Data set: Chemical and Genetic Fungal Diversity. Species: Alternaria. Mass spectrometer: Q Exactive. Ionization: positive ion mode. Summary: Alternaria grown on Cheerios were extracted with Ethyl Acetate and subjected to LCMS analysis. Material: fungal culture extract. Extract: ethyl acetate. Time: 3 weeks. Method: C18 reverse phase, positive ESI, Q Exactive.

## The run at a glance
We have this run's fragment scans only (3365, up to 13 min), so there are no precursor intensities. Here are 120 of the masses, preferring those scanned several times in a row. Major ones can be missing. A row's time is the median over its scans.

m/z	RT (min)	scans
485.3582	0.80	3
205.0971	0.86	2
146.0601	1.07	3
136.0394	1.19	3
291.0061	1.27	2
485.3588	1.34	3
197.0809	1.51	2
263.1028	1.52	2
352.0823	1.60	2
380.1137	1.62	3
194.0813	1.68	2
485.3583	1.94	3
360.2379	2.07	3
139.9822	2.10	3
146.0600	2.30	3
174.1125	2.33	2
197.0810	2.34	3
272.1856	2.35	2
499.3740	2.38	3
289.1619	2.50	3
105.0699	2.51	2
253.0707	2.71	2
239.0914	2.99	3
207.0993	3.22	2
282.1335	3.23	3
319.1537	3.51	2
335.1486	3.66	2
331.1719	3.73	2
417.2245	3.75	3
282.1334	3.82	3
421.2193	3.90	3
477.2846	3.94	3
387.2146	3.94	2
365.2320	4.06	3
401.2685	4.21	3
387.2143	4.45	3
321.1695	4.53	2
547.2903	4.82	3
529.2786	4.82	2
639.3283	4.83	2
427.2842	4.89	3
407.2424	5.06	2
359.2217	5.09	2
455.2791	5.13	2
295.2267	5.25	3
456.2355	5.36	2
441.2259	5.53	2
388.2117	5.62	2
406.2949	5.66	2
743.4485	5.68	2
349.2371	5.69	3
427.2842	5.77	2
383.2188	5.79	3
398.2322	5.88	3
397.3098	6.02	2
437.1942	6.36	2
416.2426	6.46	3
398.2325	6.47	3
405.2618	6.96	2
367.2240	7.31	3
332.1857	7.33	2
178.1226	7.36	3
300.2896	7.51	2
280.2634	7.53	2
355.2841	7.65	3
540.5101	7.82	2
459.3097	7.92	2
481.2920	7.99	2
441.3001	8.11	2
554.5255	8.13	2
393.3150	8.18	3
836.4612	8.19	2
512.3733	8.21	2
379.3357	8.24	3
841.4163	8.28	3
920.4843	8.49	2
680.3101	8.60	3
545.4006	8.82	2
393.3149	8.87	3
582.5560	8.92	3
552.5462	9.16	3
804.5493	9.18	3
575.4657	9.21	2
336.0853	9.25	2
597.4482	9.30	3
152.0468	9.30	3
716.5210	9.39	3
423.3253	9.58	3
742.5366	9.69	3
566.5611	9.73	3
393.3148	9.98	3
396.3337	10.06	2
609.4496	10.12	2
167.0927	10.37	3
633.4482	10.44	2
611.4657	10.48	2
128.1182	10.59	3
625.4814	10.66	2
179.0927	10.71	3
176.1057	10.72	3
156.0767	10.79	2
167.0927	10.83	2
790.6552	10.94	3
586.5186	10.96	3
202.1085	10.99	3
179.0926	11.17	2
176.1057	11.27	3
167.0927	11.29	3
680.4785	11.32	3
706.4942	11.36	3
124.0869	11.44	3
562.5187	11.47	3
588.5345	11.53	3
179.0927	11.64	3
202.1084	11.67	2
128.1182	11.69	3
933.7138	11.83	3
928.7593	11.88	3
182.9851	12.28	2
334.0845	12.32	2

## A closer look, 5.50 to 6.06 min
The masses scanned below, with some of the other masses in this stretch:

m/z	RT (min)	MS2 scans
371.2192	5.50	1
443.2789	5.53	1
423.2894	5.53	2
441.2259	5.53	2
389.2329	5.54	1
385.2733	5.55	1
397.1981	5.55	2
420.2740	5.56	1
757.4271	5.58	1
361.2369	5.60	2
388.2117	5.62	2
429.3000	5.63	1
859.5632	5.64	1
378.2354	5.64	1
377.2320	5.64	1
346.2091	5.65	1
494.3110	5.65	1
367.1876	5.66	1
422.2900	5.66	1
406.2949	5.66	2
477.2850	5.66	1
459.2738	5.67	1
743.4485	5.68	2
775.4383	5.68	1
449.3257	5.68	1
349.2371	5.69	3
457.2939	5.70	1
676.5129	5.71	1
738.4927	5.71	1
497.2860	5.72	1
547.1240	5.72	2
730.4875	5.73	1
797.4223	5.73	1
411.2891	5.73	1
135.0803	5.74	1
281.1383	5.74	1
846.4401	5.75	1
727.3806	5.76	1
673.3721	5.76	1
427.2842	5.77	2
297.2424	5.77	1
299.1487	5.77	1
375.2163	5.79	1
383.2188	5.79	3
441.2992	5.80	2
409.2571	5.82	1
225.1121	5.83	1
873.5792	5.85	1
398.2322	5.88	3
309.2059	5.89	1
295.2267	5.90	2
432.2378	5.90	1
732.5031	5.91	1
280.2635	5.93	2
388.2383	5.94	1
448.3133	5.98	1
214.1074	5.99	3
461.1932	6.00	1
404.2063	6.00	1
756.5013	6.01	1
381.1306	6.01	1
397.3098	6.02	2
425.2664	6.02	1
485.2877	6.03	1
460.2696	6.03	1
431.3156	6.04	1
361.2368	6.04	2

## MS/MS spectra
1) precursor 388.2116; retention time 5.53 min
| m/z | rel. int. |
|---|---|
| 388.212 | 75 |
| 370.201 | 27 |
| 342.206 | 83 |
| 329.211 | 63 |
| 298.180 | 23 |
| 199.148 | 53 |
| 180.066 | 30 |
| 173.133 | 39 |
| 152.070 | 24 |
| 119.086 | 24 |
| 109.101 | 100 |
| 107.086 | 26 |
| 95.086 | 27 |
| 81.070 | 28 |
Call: Likely formula C22H29NO5 ([M+H]+, ion C22H30NO5+). Estimated probability 0.75.
Assigned peaks:
  m/z 388.212 precursor
  m/z 370.201 C22H28NO4+ loss of H2O
  m/z 342.206 C21H28NO3+ loss of CH2O2
  m/z 329.211 C21H29O3+ loss of CHNO2
  m/z 298.180 C19H24NO2+ loss of C3H6O3
  m/z 199.148 C15H19+
  m/z 180.066 C9H10NO3+
  m/z 173.133 C13H17+
  m/z 152.070 C8H10NO2+
  m/z 119.086 C9H11+
  m/z 109.101 C8H13+
  m/z 107.086 C8H11+
  m/z 95.086 C7H11+
  m/z 81.070 C6H9+

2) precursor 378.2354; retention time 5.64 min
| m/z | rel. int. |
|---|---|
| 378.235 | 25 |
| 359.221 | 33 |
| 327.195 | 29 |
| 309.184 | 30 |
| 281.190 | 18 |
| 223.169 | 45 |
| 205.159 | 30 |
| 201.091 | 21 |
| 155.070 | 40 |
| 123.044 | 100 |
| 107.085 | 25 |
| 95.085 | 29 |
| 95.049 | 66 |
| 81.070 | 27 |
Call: Tentative composition C22H33O5+. The selected precursor is its M+1 isotope peak. Estimated probability 0.59.

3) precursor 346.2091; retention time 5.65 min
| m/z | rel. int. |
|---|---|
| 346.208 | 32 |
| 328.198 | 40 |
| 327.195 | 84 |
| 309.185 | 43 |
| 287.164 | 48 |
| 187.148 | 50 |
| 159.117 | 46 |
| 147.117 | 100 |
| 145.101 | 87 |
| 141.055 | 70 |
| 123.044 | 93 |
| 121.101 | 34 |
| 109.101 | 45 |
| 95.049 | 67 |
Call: Tentative composition C21H29O4+. The selected precursor is its M+1 isotope peak. Estimated probability 0.87.

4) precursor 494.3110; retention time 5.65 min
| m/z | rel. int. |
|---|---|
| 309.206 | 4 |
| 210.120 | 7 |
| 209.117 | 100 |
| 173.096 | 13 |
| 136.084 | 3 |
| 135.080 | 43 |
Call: Likely CCCCOCCOCC(O)COc1ccc(C(C)(C)c2ccc(OCC(O)CO)cc2)cc1 (C27H40O7, [M+NH4]+). Estimated probability 0.78. Likely class: Benzene and substituted derivatives.
Assigned peaks:
  m/z 209.117 C12H17O3+ (piece *C(C)(C)c1ccc(OCC(O)CO)cc1)
  m/z 173.096 C12H13O+
  m/z 135.080 C9H11O+
Ranked candidates for C27H40O7 [M+NH4]+:
  CCCCOCCOCC(O)COc1ccc(C(C)(C)c2ccc(OCC(O)CO)cc2)cc1 (0.78)
  other (0.22)

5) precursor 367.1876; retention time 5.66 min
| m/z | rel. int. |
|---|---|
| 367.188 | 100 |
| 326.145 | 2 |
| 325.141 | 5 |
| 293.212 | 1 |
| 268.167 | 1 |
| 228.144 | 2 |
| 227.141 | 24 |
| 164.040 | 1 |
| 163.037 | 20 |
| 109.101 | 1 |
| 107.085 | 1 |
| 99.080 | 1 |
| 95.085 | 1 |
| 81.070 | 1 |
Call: Likely formula C21H28O4 ([M+Na]+, ion C21H28NaO4+). Estimated probability 0.88.
Assigned peaks:
  m/z 367.188 precursor
  m/z 325.141 C18H22NaO4+ loss of C3H6
  m/z 227.141 C14H20NaO+
  m/z 163.037 C7H8NaO3+
Ranked candidates for C21H28O4 [M+Na]+:
  CC1CC(=O)C2=C(O1)OC1(C)CCC3C(C)(C)C=CC(=O)C3(C)C1C2 (0.16)
  CC1CC2=C(CC3C(C)(CCC4C(C)(C)C=CC(=O)C43C)O2)C(=O)O1 (0.09)
  CC(C=O)=CCCC(C)C1=CCC2(C)OC3=C(CC12)C(=O)CCC3O (0.05)
  other (0.70)

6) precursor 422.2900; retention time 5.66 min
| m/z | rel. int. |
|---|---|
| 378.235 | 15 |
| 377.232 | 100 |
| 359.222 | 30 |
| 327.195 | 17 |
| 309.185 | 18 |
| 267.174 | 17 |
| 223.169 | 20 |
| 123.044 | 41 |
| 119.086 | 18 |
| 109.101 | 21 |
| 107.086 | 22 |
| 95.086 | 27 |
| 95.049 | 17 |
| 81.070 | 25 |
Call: Likely formula C24H36O5 ([M+NH4]+, ion C24H40NO5+). Estimated probability 0.87.
Assigned peaks:
  m/z 377.232 C22H33O5+ loss of C2H7N
  m/z 359.222 C22H31O4+
  m/z 327.195 C21H27O3+
  m/z 309.185 C21H25O2+
  m/z 223.169 C14H23O2+
  m/z 123.044 C7H7O2+
  m/z 119.086 C9H11+
  m/z 109.101 C8H13+
  m/z 107.086 C8H11+
  m/z 95.086 C7H11+
  m/z 95.049 C6H7O+
  m/z 81.070 C6H9+

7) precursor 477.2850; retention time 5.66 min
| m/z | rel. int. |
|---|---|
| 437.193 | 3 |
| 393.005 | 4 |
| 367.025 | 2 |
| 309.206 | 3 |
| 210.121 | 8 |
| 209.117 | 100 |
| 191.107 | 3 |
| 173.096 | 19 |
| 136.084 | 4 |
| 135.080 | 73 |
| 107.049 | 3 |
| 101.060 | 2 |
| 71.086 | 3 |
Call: Appears at about the same time as scan 4, and together they fit one molecule, C27H40O7, as [M+NH4]+ there and [M+H]+ here. Likely CCCCOCCOCC(O)COc1ccc(C(C)(C)c2ccc(OCC(O)CO)cc2)cc1 (C27H40O7, [M+H]+). Estimated probability 0.74. Likely class: Benzene and substituted derivatives.
Assigned peaks:
  m/z 209.117 C12H17O3+ (piece *C(C)(C)c1ccc(OCC(O)CO)cc1)
  m/z 173.096 C12H13O+
  m/z 135.080 C9H11O+
Ranked candidates for C27H40O7 [M+H]+:
  CCCCOCCOCC(O)COc1ccc(C(C)(C)c2ccc(OCC(O)CO)cc2)cc1 (0.74)
  other (0.26)

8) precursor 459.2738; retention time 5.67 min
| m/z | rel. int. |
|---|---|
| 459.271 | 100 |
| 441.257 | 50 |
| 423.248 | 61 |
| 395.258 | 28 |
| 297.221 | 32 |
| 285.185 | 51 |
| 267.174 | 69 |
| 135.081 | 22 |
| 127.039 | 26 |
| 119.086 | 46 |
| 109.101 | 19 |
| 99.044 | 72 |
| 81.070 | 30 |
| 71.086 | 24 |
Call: Mass differences fit CH2O2 + H2O to 395.258, C6H10O5 to 297.221. Low-mass fragments fit 135.081 C9H11O+, 127.039 C6H7O3+, 119.086 C9H11+, 109.101 C8H13+, 99.044 C5H7O2+, 81.070 C6H9+, 71.086 C5H11+.

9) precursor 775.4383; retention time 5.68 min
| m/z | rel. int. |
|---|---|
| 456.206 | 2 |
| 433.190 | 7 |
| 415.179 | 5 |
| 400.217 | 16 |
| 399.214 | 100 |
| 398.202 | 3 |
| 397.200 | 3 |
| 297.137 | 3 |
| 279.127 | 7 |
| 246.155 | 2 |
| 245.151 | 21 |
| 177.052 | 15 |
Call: Likely formula C22H32O5 ([2M+Na]+, ion C44H64NaO10+). Estimated probability 0.83. Likely class: Prenol lipids. This ion alone may not settle the call.
Assigned peaks:
  m/z 399.214 C22H32NaO5+
  m/z 245.151 C14H22NaO2+
  m/z 177.052 C8H10NaO3+

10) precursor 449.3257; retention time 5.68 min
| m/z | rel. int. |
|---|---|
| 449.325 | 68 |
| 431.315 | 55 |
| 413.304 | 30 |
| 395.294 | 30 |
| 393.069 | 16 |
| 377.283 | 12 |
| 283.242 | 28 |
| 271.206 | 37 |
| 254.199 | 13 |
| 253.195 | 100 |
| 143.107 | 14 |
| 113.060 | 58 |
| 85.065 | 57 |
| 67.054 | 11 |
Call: Tentative composition C27H45O5+. Estimated probability 0.59.
Assigned peaks:
  m/z 449.325 precursor
  m/z 431.315 C27H43O4+ loss of H2O
  m/z 413.304 C27H41O3+ loss of 2 H2O
  m/z 395.294 C27H39O2+ loss of 3 H2O
  m/z 377.283 C27H37O+
  m/z 283.242 C21H31+
  m/z 271.206 C19H27O+
  m/z 143.107 C8H15O2+
  m/z 113.060 C6H9O2+
  m/z 85.065 C5H9O+
  m/z 67.054 C5H7+

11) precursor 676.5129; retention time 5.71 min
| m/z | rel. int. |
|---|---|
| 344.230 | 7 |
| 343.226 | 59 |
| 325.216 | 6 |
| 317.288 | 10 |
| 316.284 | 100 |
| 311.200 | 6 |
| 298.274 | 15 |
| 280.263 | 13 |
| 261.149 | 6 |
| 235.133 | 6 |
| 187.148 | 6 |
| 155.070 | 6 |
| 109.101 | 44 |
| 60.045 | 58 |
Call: Low-mass fragments fit 155.070 C8H11O3+, 109.101 C8H13+, 60.045 C2H6NO+. Tentative formulas, best first: C40H70NO7+ 0.36.

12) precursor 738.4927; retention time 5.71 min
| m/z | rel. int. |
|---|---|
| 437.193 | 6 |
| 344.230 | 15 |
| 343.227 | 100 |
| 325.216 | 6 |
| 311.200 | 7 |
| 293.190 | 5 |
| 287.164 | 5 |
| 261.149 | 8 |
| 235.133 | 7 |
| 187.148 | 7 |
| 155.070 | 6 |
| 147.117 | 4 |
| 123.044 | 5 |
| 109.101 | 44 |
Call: Low-mass fragments fit 155.070 C8H11O3+, 109.101 C8H13+.

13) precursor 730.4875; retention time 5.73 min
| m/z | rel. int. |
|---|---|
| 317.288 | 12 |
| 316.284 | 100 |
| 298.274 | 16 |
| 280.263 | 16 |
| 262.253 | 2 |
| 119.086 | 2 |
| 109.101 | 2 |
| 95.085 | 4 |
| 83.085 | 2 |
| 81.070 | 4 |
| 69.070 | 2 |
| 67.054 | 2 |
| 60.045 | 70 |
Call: Tentative formulas, best first: C42H68NO9+ 0.56. If right, neutral C42H67NO9, [M+H]+. Assuming C42H68NO9+: assigned ions: 316.284 C18H38NO3+, 298.274 C18H36NO2+, 280.263 C18H34NO+, 95.085 C7H11+, 60.045 C2H6NO+.

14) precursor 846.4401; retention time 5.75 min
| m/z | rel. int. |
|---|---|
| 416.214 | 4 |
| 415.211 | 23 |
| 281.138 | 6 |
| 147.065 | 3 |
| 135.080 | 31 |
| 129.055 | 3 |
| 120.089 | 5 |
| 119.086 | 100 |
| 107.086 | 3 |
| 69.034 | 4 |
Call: Tentative composition C48H64NO12+. This ion alone may not settle the call. Estimated probability 0.61.
Assigned peaks:
  m/z 415.211 C24H31O6+
  m/z 281.138 C15H21O5+
  m/z 135.080 C9H11O+
  m/z 119.086 C9H11+

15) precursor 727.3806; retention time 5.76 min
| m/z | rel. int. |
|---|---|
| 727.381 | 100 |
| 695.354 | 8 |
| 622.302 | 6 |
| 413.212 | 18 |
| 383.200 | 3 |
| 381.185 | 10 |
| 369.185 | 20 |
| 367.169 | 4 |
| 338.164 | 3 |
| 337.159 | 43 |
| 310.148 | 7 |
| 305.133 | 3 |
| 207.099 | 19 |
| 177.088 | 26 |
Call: Tentative composition C27H52N12NaO10+. Estimated probability 0.52.
Assigned peaks:
  m/z 727.381 precursor
  m/z 695.354 C26H48N12NaO9+ loss of CH4O
  m/z 622.302 C23H41N11NaO8+
  m/z 310.148 C11H21N5NaO4+
Ranked candidates for C27H52N12O10 [M+Na]+:
  COCN(COC)c1nc(N(COC)COC)nc(N(COC)CN(COC)c2nc(N(COC)COC)nc(N(COC)COC)n2)n1 (0.46)
  other (0.54)

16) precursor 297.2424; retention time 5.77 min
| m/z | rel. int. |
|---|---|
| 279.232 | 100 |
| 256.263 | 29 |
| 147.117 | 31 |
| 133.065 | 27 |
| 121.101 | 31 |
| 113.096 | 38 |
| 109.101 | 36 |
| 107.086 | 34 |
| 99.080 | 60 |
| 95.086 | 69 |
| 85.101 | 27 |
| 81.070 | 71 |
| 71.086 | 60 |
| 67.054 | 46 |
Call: Composition C18H33O3+; not identified further. Estimated probability 1.00.
Assigned peaks:
  m/z 279.232 C18H31O2+ loss of H2O
  m/z 147.117 C11H15+
  m/z 133.065 C9H9O+
  m/z 121.101 C9H13+
  m/z 113.096 C7H13O+
  m/z 109.101 C8H13+
  m/z 107.086 C8H11+
  m/z 99.080 C6H11O+
  m/z 95.086 C7H11+
  m/z 85.101 C6H13+
  m/z 81.070 C6H9+
  m/z 71.086 C5H11+
  m/z 67.054 C5H7+

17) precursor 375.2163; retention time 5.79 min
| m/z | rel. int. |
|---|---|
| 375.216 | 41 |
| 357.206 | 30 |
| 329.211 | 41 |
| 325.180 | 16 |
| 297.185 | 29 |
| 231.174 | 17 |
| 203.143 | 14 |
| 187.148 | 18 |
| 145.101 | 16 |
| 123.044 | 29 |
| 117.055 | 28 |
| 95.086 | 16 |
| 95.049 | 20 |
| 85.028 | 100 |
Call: Composition C22H31O5+; not identified further. Estimated probability 1.00. Likely class: Prenol lipids.
Assigned peaks:
  m/z 375.216 precursor
  m/z 357.206 C22H29O4+ loss of H2O
  m/z 329.211 C21H29O3+ loss of CH2O2
  m/z 325.180 C21H25O3+
  m/z 297.185 C20H25O2+ loss of C2H6O3
  m/z 231.174 C16H23O+
  m/z 203.143 C14H19O+
  m/z 187.148 C14H19+
  m/z 145.101 C11H13+
  m/z 123.044 C7H7O2+
  m/z 117.055 C5H9O3+
  m/z 95.086 C7H11+
  m/z 95.049 C6H7O+
  m/z 85.028 C4H5O2+

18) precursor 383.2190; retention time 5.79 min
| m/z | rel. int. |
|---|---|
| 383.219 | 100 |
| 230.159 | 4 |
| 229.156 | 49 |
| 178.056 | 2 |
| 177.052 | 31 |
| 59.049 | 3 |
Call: Likely formula C22H32O4 ([M+Na]+, ion C22H32NaO4+). Estimated probability 0.99.
Assigned peaks:
  m/z 383.219 precursor
  m/z 229.156 C14H22NaO+
  m/z 177.052 C8H10NaO3+
  m/z 59.049 C3H7O+

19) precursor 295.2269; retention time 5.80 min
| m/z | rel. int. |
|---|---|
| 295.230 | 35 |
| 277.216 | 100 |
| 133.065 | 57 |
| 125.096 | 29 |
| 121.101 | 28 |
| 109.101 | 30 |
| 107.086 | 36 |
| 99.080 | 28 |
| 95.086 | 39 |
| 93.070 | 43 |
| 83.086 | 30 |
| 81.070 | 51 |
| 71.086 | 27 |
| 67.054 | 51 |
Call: Composition C18H31O3+; not identified further. Estimated probability 1.00.
Assigned peaks:
  m/z 295.230 precursor
  m/z 277.216 C18H29O2+ loss of H2O
  m/z 133.065 C9H9O+
  m/z 125.096 C8H13O+
  m/z 121.101 C9H13+
  m/z 109.101 C8H13+
  m/z 107.086 C8H11+
  m/z 99.080 C6H11O+
  m/z 95.086 C7H11+
  m/z 93.070 C7H9+
  m/z 83.086 C6H11+
  m/z 81.070 C6H9+
  m/z 71.086 C5H11+
  m/z 67.054 C5H7+

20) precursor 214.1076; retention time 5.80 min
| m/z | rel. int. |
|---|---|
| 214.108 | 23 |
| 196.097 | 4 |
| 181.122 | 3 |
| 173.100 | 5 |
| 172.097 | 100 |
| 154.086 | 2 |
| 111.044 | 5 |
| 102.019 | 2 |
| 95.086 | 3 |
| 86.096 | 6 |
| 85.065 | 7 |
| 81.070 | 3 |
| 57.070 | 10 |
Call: Composition C10H16NO4+; not identified further. Estimated probability 1.00.
Assigned peaks:
  m/z 214.108 precursor
  m/z 172.097 C8H14NO3+ loss of C2H2O
  m/z 111.044 C6H7O2+
  m/z 86.096 C5H12N+
  m/z 85.065 C5H9O+
  m/z 57.070 C4H9+

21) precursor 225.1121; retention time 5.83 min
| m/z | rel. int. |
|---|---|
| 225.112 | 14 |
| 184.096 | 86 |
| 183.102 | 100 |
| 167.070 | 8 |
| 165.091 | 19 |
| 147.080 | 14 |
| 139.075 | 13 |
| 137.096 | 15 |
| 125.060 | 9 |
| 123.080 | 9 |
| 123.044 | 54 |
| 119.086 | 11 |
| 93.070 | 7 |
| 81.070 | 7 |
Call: Likely formula C12H16O4 ([M+H]+, ion C12H17O4+). Estimated probability 0.95.
Assigned peaks:
  m/z 225.112 precursor
  m/z 183.102 C10H15O3+ loss of C2H2O
  m/z 167.070 C9H11O3+ loss of C3H6O
  m/z 165.091 C10H13O2+ loss of C2H4O2
  m/z 147.080 C10H11O+ loss of C2H6O3
  m/z 139.075 C8H11O2+ loss of C4H6O2
  m/z 137.096 C9H13O+ loss of C3H4O3
  m/z 125.060 C7H9O2+
  m/z 123.080 C8H11O+
  m/z 123.044 C7H7O2+
  m/z 119.086 C9H11+
  m/z 93.070 C7H9+
  m/z 81.070 C6H9+

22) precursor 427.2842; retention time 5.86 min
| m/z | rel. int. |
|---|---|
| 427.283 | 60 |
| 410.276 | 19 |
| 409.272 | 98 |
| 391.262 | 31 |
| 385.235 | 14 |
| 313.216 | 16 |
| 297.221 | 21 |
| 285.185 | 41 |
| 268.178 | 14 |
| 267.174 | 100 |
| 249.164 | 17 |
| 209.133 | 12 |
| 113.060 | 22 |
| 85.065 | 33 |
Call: Composition C27H39O4+; not identified further. Estimated probability 0.99. Likely class: Steroids and steroid derivatives.
Assigned peaks:
  m/z 427.283 precursor
  m/z 409.272 C27H37O3+ loss of H2O
  m/z 391.262 C27H35O2+ loss of 2 H2O
  m/z 313.216 C21H29O2+
  m/z 297.221 C21H29O+
  m/z 285.185 C19H25O2+
  m/z 267.174 C19H23O+
  m/z 249.164 C19H21+
  m/z 209.133 C16H17+
  m/z 113.060 C6H9O2+
  m/z 85.065 C5H9O+

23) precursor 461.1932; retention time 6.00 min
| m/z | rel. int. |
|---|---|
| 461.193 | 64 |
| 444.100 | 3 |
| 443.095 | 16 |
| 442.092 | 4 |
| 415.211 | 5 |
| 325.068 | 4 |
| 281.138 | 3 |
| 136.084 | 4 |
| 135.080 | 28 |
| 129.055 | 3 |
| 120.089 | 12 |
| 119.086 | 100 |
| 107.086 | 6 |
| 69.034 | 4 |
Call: Likely formula C26H30O6 ([M+Na]+, ion C26H30NaO6+). This scan alone may not settle the call. Estimated probability 0.72.
Assigned peaks:
  m/z 461.193 precursor
  m/z 325.068 C16H14NaO6+
  m/z 135.080 C9H11O+
  m/z 119.086 C9H11+
  m/z 107.086 C8H11+
  m/z 69.034 C4H5O+

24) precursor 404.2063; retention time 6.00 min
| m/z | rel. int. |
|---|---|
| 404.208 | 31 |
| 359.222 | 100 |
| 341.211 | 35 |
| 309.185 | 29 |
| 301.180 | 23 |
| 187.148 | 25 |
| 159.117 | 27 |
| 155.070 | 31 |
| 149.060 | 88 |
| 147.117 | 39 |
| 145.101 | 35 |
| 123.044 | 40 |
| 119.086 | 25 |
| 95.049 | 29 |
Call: Tentative composition C22H30NO6+. Estimated probability 0.86.
Assigned peaks:
  m/z 404.208 precursor
  m/z 309.185 C21H25O2+ loss of CH5NO4
  m/z 301.180 C19H25O3+
  m/z 187.148 C14H19+
  m/z 159.117 C12H15+
  m/z 155.070 C8H11O3+
  m/z 149.060 C9H9O2+
  m/z 147.117 C11H15+
  m/z 145.101 C11H13+
  m/z 123.044 C7H7O2+
  m/z 119.086 C9H11+
  m/z 95.049 C6H7O+

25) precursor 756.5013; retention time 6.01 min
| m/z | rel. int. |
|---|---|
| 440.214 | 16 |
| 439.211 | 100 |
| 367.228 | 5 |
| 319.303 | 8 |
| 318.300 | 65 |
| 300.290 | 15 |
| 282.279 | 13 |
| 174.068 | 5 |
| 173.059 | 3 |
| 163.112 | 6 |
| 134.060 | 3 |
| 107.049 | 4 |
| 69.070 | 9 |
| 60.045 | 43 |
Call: Low-mass fragments fit 163.112 C11H15O+, 69.070 C5H9+, 60.045 C2H6NO+.

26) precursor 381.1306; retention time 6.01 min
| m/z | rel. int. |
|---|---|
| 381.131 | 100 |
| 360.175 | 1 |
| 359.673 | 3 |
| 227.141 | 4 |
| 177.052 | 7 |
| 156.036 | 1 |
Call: Likely formula C20H22O6 ([M+Na]+, ion C20H22NaO6+).

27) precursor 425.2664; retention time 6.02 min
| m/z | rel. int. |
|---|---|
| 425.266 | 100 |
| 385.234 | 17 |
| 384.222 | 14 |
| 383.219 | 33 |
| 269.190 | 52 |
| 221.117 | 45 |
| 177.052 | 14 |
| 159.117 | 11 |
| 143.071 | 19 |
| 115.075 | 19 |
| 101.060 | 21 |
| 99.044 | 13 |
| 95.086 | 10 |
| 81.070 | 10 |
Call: Likely formula C25H38O4 ([M+Na]+, ion C25H38NaO4+). This scan alone may not settle the call. Estimated probability 0.80.
Assigned peaks:
  m/z 425.266 precursor
  m/z 385.234 C22H34NaO4+ loss of C3H4
  m/z 383.219 C22H32NaO4+ loss of C3H6
  m/z 269.190 C19H25O+
  m/z 221.117 C13H17O3+
  m/z 177.052 C8H10NaO3+
  m/z 159.117 C12H15+
  m/z 143.071 C7H11O3+
  m/z 115.075 C6H11O2+
  m/z 101.060 C5H9O2+
  m/z 99.044 C5H7O2+
  m/z 95.086 C7H11+
  m/z 81.070 C6H9+
Ranked candidates for C25H38O4 [M+Na]+:
  Oxprenoate, CCCC1CC2=CC(=O)CCC2(C)C2CCC3(C)C(CCC3(O)CCC(=O)O)C12 (0.16)
  CC(C)=CC1CC(C)C2(CCC3(C)CC4C5C(=CCC32)COC5(O)CC4(C)O)O1 (0.09)
  Drophiobolin A, CC1=CC(=O)C2C(C=O)=CCC3C(C)(CCC3(O)C(C)CCCC(C)(C)O)CC12 (0.06)
  CC(C)=CC1CC(C)C2(CCC3(C)CC4C5C(=CCC32)C(O)OC5CC4(C)O)O1 (0.05)
  other (0.64)

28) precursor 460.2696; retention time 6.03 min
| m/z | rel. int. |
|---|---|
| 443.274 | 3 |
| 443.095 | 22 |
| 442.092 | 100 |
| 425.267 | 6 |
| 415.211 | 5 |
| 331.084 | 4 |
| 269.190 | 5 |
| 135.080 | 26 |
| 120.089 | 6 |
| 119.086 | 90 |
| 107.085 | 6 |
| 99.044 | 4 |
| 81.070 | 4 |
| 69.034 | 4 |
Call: Tentative composition C26H38NO6+. This scan alone may not settle the call.

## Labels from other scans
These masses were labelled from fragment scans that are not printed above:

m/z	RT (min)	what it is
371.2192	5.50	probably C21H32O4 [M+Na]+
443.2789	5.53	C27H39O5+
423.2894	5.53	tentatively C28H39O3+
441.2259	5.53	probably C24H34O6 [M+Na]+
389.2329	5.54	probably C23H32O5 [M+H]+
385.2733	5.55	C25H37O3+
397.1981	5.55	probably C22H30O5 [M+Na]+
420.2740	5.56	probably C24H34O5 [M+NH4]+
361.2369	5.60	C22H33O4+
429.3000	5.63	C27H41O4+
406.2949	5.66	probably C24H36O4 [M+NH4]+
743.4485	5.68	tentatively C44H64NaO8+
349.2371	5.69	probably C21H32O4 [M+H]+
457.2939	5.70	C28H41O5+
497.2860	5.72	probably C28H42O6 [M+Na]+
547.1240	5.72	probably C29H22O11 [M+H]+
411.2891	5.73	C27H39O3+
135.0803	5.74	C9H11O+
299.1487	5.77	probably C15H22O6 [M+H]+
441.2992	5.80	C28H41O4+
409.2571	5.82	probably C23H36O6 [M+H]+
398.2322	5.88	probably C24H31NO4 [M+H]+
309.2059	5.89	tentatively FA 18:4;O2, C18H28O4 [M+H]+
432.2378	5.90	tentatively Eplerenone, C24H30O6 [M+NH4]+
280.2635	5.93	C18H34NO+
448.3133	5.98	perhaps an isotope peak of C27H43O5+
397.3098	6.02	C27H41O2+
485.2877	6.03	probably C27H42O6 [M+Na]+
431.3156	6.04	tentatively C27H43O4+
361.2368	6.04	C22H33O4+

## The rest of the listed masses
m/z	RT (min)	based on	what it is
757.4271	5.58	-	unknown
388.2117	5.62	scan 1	probably C22H29NO5 [M+H]+
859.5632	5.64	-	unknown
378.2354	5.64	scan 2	perhaps an isotope peak of C22H33O5+
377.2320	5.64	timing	probably [M+H]+ of the molecule that gives 775.4383 (C22H32O5)
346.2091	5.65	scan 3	perhaps an isotope peak of C21H29O4+
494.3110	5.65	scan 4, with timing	probably [M+NH4]+ of the molecule that gives 477.2850 (C27H40O7), usually a lab contaminant
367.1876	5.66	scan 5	probably C21H28O4 [M+Na]+
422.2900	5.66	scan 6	probably C24H36O5 [M+NH4]+
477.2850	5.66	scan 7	likely CCCCOCCOCC(O)COc1ccc(C(C)(C)c2ccc(OCC(O)CO)cc2)cc1, C27H40O7 [M+H]+, usually a lab contaminant
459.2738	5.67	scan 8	unknown
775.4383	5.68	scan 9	probably C22H32O5 [2M+Na]+
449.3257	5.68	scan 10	tentatively C27H45O5+
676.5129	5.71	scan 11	unknown
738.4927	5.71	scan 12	unknown
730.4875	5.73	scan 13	unknown
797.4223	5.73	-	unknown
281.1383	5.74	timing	probably [M+H-H2O]+ of the molecule that gives 299.1487 (C15H22O6)
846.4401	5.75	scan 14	tentatively C48H64NO12+
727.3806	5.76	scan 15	tentatively C27H52N12NaO10+
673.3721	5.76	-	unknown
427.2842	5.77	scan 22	C27H39O4+
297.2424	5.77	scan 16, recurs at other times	C18H33O3+ (perhaps background, or a peak's tail)
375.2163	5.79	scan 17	C22H31O5+
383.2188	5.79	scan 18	probably C22H32O4 [M+Na]+
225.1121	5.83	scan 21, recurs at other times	probably C12H16O4 [M+H]+ (perhaps background, or a peak's tail)
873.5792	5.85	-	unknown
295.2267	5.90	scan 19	C18H31O3+
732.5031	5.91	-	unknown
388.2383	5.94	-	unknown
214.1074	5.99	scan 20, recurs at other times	C10H16NO4+ (perhaps background, or a peak's tail)
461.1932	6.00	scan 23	probably C26H30O6 [M+Na]+
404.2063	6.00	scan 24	tentatively C22H30NO6+
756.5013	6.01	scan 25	unknown
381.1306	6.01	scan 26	probably C20H22O6 [M+Na]+
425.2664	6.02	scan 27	probably C25H38O4 [M+Na]+
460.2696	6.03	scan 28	tentatively C26H38NO6+

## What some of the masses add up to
- At 5.66 min, 2 masses probably come from one molecule, likely CCCCOCCOCC(O)COc1ccc(C(C)(C)c2ccc(OCC(O)CO)cc2)cc1 (C27H40O7), usually a lab contaminant: 477.2850 [M+H]+ and 494.3110 [M+NH4]+.
- At 5.68 min, 2 masses probably come from one molecule, C22H32O5: 775.4383 [2M+Na]+ and 377.2320 [M+H]+.
- At 5.77 min, 2 masses probably come from one molecule, C15H22O6: 299.1487 [M+H]+ and 281.1383 [M+H-H2O]+.